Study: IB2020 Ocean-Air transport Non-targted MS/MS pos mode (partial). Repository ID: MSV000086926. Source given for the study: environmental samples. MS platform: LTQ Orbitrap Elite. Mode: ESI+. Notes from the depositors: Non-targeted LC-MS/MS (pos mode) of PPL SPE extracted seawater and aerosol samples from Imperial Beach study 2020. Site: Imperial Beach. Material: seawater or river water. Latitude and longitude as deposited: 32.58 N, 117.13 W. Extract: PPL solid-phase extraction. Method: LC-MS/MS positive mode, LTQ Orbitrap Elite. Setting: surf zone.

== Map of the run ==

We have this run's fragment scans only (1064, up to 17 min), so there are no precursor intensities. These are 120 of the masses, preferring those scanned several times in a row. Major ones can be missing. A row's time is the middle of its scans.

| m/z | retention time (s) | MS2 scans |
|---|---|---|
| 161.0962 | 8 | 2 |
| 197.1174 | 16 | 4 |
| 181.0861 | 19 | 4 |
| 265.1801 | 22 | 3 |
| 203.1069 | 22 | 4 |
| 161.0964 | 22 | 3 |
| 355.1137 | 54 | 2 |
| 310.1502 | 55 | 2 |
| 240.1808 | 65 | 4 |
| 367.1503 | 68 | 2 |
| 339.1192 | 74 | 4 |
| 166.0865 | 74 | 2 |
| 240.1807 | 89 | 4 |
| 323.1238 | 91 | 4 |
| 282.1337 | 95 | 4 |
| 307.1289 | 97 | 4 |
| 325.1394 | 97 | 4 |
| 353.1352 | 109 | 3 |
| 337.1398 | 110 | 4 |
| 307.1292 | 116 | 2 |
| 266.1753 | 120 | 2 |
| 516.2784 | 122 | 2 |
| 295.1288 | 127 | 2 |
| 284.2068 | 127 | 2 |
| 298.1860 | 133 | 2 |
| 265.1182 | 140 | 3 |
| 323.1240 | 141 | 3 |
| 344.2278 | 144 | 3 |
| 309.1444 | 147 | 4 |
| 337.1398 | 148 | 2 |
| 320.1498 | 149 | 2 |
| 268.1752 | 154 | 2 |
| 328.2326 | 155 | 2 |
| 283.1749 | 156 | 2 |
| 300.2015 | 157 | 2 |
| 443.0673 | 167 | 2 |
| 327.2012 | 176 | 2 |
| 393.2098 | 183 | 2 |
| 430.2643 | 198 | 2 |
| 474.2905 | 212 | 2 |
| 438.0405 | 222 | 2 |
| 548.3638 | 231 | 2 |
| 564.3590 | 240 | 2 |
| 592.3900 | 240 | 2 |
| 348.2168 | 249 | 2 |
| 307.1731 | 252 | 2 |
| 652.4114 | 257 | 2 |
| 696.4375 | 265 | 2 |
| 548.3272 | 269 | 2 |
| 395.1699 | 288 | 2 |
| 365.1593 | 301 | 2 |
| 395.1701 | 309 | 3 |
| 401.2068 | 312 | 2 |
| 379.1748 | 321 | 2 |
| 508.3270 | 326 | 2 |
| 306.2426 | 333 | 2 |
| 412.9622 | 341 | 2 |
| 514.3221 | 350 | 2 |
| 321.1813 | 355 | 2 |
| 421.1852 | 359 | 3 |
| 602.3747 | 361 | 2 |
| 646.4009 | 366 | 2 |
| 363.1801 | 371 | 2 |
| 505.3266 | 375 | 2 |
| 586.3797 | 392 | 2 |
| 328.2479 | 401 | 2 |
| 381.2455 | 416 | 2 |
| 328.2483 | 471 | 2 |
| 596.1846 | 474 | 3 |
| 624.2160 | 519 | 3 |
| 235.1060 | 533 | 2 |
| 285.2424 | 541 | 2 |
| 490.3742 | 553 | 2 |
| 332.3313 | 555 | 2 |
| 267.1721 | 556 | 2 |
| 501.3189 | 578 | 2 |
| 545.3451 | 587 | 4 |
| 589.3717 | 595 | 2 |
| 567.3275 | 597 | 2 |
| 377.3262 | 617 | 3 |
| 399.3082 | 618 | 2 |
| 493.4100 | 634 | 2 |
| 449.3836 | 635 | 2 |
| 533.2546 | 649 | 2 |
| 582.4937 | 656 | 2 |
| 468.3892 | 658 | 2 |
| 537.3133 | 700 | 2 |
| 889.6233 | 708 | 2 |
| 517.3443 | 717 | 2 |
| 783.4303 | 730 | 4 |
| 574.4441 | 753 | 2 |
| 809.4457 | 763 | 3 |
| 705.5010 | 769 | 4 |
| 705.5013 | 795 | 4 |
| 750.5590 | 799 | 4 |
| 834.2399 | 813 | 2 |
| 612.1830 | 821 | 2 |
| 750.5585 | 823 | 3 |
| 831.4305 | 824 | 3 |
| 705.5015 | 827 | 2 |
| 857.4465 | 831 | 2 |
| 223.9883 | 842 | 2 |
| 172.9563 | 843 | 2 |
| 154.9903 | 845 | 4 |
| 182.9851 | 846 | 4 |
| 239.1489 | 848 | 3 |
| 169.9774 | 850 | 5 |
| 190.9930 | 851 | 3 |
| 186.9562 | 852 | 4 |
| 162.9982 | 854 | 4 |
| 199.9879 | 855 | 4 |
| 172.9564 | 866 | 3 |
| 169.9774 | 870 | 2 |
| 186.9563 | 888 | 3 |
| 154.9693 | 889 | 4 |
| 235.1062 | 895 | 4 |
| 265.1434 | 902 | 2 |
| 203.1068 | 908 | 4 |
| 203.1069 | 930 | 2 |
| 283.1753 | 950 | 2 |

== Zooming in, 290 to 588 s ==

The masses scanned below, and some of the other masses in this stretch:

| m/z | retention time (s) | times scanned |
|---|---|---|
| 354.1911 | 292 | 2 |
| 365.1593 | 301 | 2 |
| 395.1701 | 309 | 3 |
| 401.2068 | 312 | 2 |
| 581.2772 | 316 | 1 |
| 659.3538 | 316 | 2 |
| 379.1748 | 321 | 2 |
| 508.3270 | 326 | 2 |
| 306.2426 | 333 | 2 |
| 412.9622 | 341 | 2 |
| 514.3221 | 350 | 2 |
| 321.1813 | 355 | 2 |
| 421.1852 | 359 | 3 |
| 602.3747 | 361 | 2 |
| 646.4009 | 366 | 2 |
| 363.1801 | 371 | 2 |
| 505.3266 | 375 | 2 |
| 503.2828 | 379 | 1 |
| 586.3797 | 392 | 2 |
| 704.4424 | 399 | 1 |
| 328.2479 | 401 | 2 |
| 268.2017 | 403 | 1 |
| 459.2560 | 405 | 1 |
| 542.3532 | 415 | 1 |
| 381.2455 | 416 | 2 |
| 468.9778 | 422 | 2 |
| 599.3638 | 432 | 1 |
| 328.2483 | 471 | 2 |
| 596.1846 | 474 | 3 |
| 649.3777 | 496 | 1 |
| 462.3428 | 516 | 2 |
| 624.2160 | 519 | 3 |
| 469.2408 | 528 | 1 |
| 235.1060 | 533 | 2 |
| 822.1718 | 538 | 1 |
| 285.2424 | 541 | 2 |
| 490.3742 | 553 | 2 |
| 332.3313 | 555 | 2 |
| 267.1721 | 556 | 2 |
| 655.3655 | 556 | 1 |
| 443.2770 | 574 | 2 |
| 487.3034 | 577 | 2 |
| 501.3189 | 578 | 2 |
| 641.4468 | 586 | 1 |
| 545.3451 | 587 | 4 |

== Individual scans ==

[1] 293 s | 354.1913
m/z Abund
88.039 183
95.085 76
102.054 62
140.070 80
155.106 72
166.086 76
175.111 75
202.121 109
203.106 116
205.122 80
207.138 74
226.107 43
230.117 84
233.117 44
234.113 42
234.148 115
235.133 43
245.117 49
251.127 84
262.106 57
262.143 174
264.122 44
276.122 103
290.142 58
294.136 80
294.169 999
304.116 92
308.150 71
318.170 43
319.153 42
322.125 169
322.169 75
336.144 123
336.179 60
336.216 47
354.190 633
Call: Fragments: 294.169 C16H24NO4+, 262.143 C15H20NO3+, 234.148 C14H20NO2+, 203.106 C13H15O2+, 202.121 C13H16NO+, 88.039 C3H6NO2+. Likely formula C18H27NO6 ([M+H]+, ion C18H28NO6+). Class: Carboxylic acids and derivatives.
Candidates for C18H27NO6 [M+H]+, with the chance of each:
- COC(=O)CC1C(C(C)=CC=CC(C)C(=O)OC)CNC1C(=O)OC (in silico), p=12%
- other, p=88%

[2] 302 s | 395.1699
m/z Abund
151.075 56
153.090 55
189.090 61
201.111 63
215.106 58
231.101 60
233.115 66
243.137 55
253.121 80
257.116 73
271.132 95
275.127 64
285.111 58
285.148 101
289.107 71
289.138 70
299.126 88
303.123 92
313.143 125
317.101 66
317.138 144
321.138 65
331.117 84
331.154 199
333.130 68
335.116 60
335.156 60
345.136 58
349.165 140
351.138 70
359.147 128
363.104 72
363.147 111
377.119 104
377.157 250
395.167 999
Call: Assigned ions: 377.157 C20H25O7+, 359.147 C20H23O6+, 331.154 C19H23O5+, 317.138 C18H21O5+, 313.143 C19H21O4+, 285.148 C18H21O3+. Likely formula C20H26O8 ([M+H]+, ion C20H27O8+).

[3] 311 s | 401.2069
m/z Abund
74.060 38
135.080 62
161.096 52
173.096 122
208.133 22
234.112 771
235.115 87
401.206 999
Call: Assigned product ions: 234.112 C13H16NO3+, 173.096 C12H13O+, 161.096 C11H13O+, 135.080 C9H11O+. Likely formula C22H28N2O5 ([M+H]+, ion C22H29N2O5+).
Candidates for C22H28N2O5 [M+H]+, with the chance of each:
- CC(Cc1ccc(OCC2CNC(=O)O2)cc1)NCC(O)COc1ccccc1 (in silico), p=20%
- other, p=80%

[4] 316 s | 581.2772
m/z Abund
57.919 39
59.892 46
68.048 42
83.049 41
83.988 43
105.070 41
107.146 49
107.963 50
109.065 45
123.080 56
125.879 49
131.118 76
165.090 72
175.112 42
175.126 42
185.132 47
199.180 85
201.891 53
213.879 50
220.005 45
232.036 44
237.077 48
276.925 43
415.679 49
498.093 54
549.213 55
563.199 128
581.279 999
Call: The ion is C24H46NaO14+. Another ion of the same compound would help confirm this.

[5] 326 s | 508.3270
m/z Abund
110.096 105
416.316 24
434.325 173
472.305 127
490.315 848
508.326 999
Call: Assigned ions: 490.315 C28H44NO6+, 472.305 C28H42NO5+, 434.325 C26H44NO4+, 110.096 C7H12N+. The ion is C28H46NO7+.

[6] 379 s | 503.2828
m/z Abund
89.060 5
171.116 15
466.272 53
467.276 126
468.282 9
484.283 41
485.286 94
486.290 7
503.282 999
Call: Best ion formula, uncertain: C23H44NaO10+. Another ion of the same compound would help confirm this.

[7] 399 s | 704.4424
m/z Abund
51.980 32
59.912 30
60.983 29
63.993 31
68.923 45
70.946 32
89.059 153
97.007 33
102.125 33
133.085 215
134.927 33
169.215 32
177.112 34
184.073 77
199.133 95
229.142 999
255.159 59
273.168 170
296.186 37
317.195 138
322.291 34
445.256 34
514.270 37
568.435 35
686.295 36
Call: Assigned ions: 229.142 C12H21O4+, 133.085 C6H13O3+. Likely formula C32H62O15 ([M+NH4]+, ion C32H66NO15+).
Candidates for C32H62O15 [M+NH4]+, with the chance of each:
- O=C(O)CCCCCCCCC(=O)OCCOCCOCCOCCOCCOCCOCCOCCOCCOCCOCCO (in silico), p=12%
- O=C(CCCCCCCCC(=O)OCCOCCOCCOCCOCCOCCO)OCCOCCOCCOCCOCCO (in silico), p=4%
- other, p=84%

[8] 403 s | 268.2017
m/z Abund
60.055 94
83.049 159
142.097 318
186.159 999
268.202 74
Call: Fragment formulas: 186.159 C9H20N3O+, 142.097 C6H12N3O+. Best ion formula, uncertain: C14H26N3O2+.

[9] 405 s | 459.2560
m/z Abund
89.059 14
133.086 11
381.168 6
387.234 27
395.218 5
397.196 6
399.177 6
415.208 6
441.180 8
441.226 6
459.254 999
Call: Small ions: 133.086 C6H13O3+, 89.059 C4H9O2+. Often a marker: 133.086 (polyethylene glycol unit), 89.059 (polyethylene glycol unit); isomers are possible. No formula scored well. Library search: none.

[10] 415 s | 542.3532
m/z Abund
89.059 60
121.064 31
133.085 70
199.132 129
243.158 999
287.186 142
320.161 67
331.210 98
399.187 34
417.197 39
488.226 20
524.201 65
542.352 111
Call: Likely formula C25H48O11 ([M+NH4]+, ion C25H52NO11+). A better scan would help confirm this.
Candidates for C25H48O11 [M+NH4]+, with the chance of each:
- O=C(O)CCCCCCCCCC(=O)OCCOCCOCCOCCOCCOCCOCCO (in silico), p=15%
- other, p=85%

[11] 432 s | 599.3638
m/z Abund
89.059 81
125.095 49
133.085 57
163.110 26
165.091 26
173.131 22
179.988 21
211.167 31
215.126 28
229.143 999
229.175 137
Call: Best ion formula, uncertain: C28H55O13+. Another ion of the same compound would help confirm this.

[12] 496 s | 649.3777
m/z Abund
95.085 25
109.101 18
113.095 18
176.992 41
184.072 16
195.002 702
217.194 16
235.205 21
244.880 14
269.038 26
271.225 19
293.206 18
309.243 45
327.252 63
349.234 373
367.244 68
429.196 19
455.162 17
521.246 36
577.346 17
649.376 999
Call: Best ion formula, uncertain: C30H58NaO13+. Another ion of the same compound would help confirm this.

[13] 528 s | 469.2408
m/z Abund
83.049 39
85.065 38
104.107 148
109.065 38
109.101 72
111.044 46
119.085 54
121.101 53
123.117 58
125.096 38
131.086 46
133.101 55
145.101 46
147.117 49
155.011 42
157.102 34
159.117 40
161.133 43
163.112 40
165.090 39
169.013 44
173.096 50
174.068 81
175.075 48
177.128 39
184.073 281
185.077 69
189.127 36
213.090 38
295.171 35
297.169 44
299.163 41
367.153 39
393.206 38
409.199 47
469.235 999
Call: Small ions: 163.112 C11H15O+, 133.101 C10H13+, 121.101 C9H13+, 119.085 C9H11+, 104.107 C5H14NO+. Often a marker: 104.107 (choline); isomers are possible. No formula scored well. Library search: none.

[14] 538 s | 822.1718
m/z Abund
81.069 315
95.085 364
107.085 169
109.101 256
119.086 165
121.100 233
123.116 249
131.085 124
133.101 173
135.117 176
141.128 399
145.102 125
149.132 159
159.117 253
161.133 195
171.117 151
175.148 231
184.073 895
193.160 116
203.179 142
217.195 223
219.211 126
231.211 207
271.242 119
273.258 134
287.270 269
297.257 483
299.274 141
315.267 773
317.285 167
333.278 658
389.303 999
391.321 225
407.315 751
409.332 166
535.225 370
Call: Small ions: 123.116 C9H15+, 121.100 C9H13+, 109.101 C8H13+, 95.085 C7H11+, 81.069 C6H9+. No formula scored well. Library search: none.

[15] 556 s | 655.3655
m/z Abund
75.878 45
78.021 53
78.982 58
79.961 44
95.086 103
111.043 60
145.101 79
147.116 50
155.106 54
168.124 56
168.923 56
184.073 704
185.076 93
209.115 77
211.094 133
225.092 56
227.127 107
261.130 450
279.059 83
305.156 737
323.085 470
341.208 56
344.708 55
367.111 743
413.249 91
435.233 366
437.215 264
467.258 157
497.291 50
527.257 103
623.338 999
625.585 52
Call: Losses from the precursor: CH4O to 623.338. Small ions: 168.124 C7H14N5+, 155.106 C9H15O2+, 147.116 C11H15+, 145.101 C11H13+, 111.043 C6H7O2+. No formula scored well. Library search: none.

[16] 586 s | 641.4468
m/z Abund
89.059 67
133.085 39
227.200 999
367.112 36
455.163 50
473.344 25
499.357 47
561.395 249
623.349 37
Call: Peaks explained: 227.200 C14H27O2+, 89.059 C4H9O2+. Likely CCCCCCCCCCCC(=O)OCCOCCOCCOCCOCCOCCOCCOCCOCCOCCO or a close isomer (C32H64O12, [M+H]+). Class: Fatty Acyls.

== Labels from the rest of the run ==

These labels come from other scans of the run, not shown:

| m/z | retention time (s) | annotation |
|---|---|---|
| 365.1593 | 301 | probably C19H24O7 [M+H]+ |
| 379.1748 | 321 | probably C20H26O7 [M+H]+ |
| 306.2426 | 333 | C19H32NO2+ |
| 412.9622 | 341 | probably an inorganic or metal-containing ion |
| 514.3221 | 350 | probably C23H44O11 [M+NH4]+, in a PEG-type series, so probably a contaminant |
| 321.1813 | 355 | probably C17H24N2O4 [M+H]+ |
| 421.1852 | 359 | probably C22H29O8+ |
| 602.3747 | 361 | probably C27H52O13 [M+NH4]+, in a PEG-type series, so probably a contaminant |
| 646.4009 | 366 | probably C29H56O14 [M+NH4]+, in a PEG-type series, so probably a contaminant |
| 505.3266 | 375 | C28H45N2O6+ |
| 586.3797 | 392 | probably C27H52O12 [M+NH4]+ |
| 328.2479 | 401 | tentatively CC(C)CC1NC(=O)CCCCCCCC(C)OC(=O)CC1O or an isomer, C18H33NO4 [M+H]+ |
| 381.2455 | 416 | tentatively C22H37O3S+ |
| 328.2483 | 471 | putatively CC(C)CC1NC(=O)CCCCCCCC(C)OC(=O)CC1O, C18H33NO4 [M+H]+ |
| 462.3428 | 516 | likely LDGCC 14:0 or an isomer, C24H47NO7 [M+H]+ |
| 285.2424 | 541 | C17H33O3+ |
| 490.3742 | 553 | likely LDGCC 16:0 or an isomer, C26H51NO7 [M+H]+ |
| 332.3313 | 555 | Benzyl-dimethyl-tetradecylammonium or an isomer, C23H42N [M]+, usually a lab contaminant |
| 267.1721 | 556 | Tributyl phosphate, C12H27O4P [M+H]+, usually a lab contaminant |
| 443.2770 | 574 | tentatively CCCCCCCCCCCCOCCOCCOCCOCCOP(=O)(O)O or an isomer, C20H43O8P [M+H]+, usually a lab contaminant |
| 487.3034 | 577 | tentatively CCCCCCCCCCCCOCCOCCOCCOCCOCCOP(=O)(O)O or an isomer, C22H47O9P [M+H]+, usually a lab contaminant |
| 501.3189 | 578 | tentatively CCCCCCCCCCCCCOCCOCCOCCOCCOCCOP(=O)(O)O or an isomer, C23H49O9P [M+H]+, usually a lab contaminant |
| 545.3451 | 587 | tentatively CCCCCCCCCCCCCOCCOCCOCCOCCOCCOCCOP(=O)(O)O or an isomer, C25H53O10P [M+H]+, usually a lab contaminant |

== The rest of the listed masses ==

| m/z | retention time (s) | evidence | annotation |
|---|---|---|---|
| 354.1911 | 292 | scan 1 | probably C18H27NO6 [M+H]+ |
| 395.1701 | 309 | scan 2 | probably C20H26O8 [M+H]+ |
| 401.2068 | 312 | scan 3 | probably C22H28N2O5 [M+H]+ |
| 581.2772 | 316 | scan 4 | probably C24H46NaO14+ |
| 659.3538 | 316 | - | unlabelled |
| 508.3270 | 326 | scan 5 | C28H46NO7+ |
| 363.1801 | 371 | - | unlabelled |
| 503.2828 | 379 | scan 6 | tentatively C23H44NaO10+ |
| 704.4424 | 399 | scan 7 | probably C32H62O15 [M+NH4]+ |
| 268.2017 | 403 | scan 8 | tentatively C14H26N3O2+ |
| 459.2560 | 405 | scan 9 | unlabelled |
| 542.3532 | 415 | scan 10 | probably C25H48O11 [M+NH4]+ |
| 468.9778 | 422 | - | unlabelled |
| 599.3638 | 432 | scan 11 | tentatively C28H55O13+ |
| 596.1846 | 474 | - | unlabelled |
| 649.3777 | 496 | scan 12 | tentatively C30H58NaO13+ |
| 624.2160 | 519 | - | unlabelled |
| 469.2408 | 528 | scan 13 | unlabelled |
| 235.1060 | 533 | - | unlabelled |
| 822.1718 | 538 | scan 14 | unlabelled |
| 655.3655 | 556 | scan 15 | unlabelled |
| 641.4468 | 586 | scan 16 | likely CCCCCCCCCCCC(=O)OCCOCCOCCOCCOCCOCCOCCOCCOCCOCCO or an isomer, C32H64O12 [M+H]+, usually a lab contaminant |